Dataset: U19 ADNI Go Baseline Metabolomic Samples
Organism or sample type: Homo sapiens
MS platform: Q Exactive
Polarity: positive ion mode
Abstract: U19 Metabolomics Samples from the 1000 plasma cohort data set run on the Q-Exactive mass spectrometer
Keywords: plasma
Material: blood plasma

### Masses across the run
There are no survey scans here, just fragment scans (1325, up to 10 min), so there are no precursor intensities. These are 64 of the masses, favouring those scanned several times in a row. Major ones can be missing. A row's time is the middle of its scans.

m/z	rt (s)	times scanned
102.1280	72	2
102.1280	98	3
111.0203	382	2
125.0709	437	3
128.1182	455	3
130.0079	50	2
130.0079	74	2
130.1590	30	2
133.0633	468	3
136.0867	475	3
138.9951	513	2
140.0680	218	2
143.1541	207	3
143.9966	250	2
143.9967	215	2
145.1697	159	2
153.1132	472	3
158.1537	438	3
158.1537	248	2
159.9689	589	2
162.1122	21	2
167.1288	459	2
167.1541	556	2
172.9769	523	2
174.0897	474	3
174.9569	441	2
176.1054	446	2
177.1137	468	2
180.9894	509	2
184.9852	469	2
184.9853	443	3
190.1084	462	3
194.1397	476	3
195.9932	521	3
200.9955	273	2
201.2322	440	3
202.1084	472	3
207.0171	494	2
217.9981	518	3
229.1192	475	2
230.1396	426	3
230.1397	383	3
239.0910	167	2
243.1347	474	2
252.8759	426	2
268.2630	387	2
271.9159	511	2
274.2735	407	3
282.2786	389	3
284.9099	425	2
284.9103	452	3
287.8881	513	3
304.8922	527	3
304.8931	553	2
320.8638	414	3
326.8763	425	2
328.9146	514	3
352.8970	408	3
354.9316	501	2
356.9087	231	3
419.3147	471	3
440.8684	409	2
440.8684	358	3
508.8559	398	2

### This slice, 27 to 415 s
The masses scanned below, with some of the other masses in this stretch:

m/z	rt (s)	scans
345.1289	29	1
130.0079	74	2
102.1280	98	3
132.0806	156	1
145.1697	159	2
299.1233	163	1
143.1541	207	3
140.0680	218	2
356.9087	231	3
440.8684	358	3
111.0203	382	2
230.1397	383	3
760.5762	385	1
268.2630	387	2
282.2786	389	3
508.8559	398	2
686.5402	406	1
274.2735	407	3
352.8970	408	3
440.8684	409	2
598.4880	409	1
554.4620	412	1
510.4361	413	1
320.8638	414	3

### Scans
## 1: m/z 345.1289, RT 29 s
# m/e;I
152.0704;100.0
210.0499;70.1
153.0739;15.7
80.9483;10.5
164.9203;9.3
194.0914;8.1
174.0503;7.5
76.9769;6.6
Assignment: [M+NH4]+ of C14H17NO8; probably Acetaminophen glucuronide, CC(=O)Nc1ccc(OC2OC(C(=O)O)C(O)C(O)C2O)cc1 or a near isomer. Likely class: Organooxygen compounds.
Assigned peaks: 152.0704 = C8H10NO2+

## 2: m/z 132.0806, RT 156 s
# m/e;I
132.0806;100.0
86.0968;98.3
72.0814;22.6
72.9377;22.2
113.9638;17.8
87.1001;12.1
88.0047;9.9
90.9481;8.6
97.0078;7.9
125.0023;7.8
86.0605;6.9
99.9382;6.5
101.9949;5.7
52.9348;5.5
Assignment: Tentative composition C9H10N+. May be an in-source fragment. Some main peaks are unassigned, so the spectrum may be mixed.

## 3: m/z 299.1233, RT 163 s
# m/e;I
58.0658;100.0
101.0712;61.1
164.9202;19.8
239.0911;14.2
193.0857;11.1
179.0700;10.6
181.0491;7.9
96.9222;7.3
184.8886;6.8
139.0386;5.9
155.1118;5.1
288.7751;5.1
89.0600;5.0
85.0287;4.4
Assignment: Fragments with one fitting formula: 139.0386 C7H7O3+, 101.0712 C4H9N2O+.

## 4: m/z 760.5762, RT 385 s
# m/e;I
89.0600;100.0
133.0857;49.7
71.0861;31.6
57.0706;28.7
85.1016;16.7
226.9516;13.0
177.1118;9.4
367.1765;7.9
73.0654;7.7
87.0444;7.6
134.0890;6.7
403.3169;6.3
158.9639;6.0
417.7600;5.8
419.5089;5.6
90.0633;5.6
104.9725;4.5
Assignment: [M+NH4]+ of C38H78O13; a weak lead is CCCCCCCCCCCCCCOCCOCCOCCOCCOCCOCCOCCOCCOCCOCCOCCOCCO or something close to it. Likely class: Organooxygen compounds.
Assigned peaks: 57.0706 = C4H9+; 71.0861 = C5H11+; 73.0654 = C4H9O+; 85.1016 = C6H13+; 87.0444 = C4H7O2+; 89.0600 = C4H9O2+; 133.0857 = C6H13O3+; 177.1118 = C8H17O4+

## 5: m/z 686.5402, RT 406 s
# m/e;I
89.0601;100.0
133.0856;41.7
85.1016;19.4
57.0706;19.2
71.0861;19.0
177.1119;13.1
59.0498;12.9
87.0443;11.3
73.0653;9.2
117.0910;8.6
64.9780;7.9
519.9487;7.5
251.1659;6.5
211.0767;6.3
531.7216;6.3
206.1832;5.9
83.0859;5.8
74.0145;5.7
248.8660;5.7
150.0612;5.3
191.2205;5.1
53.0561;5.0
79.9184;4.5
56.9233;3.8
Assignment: [M+NH4]+ of C35H72O11; a weak lead is CCCCCCCCCCCCCCCOCCOCCOCCOCCOCCOCCOCCOCCOCCOCCO or something close to it. Likely class: Organooxygen compounds.
Candidates for C35H72O11 [M+NH4]+, with the chance of each: 0.40 CCCCCCCCCCCCCCCOCCOCCOCCOCCOCCOCCOCCOCCOCCOCCO; 0.60 something else
Assigned peaks: 57.0706 = C4H9+; 59.0498 = C3H7O+; 71.0861 = C5H11+; 73.0653 = C4H9O+; 83.0859 = C6H11+; 85.1016 = C6H13+; 87.0443 = C4H7O2+; 89.0601 = C4H9O2+; 117.0910 = C6H13O2+; 133.0856 = C6H13O3+; 177.1119 = C8H17O4+

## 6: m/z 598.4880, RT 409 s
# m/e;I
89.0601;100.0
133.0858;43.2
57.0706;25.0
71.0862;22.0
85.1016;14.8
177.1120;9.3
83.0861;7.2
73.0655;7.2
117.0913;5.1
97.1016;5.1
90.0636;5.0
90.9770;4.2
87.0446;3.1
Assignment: [M+NH4]+ of C31H64O9; a weak lead is CCCCCCCCCCCCCCCOCCOCCOCCOCCOCCOCCOCCOCCO or something close to it.
Assigned peaks: 57.0706 = C4H9+; 71.0862 = C5H11+; 73.0655 = C4H9O+; 83.0861 = C6H11+; 85.1016 = C6H13+; 97.1016 = C7H13+; 117.0913 = C6H13O2+

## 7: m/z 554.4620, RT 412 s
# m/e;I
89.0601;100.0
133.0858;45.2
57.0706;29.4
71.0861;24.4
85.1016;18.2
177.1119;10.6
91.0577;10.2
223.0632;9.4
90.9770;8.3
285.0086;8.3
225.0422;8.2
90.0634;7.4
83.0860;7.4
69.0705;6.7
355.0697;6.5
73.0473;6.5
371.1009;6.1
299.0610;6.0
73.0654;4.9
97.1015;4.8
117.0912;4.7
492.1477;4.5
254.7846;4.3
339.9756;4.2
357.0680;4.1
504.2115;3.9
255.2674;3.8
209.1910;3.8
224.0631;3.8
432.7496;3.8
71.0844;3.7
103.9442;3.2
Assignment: Ion C29H64NO8+, likely [M+NH4]+ of C29H60O8; structure open.
Candidates for C29H60O8 [M+NH4]+, with the chance of each: 0.31 CCCCCCCCCCCCCCCOCCOCCOCCOCCOCCOCCOCCO; 0.04 CCCCCCCCCCCCOCCOCCOCCOCCOCCCCCOCCOCCO; 0.03 CCCCCCCCOCCOCCOCCOCCOCCOCCOCCOCCCCCCC; 0.62 something else
Assigned peaks: 57.0706 = C4H9+; 69.0705 = C5H9+; 71.0861 = C5H11+; 73.0654 = C4H9O+; 83.0860 = C6H11+; 85.1016 = C6H13+; 97.1015 = C7H13+; 117.0912 = C6H13O2+

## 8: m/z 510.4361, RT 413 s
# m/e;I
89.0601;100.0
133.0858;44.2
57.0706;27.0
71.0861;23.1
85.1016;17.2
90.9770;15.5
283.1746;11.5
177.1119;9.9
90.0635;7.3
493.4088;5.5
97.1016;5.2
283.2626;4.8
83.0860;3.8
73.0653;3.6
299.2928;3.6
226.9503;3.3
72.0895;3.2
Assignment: [M+NH4]+ of C27H56O7; a weak lead is CCCCCCCCCCCCCCCOCCOCCOCCOCCOCCOCCO or something close to it. Likely class: Organooxygen compounds.
Assigned peaks: 57.0706 = C4H9+; 71.0861 = C5H11+; 85.1016 = C6H13+; 97.1016 = C7H13+; 283.1746 = C12H27O7+; 493.4088 = C27H57O7+ (NH3 lost)

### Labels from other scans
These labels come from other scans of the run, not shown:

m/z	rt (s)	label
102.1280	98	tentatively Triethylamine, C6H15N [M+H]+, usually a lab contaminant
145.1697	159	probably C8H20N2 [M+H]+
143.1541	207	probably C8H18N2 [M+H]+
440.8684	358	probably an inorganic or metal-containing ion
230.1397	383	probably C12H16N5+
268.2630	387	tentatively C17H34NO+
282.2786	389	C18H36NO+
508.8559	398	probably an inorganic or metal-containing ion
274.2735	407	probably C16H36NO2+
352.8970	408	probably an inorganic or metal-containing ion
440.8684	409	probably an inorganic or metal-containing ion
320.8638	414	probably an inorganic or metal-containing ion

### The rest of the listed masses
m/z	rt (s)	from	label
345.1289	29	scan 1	likely Acetaminophen glucuronide or an isomer, C14H17NO8 [M+NH4]+
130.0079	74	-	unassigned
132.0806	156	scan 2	tentatively C9H10N+ (the spectrum may be mixed)
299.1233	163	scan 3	unassigned
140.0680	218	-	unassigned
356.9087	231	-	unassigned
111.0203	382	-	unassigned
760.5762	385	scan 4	tentatively CCCCCCCCCCCCCCOCCOCCOCCOCCOCCOCCOCCOCCOCCOCCOCCOCCO or an isomer, C38H78O13 [M+NH4]+, usually a lab contaminant
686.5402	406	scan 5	tentatively CCCCCCCCCCCCCCCOCCOCCOCCOCCOCCOCCOCCOCCOCCOCCO or an isomer, C35H72O11 [M+NH4]+, usually a lab contaminant
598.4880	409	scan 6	tentatively CCCCCCCCCCCCCCCOCCOCCOCCOCCOCCOCCOCCOCCO or an isomer, C31H64O9 [M+NH4]+, usually a lab contaminant
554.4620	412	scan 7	probably C29H60O8 [M+NH4]+, in a PEG-type series, so probably a contaminant
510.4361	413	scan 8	tentatively CCCCCCCCCCCCCCCOCCOCCOCCOCCOCCOCCO or an isomer, C27H56O7 [M+NH4]+, usually a lab contaminant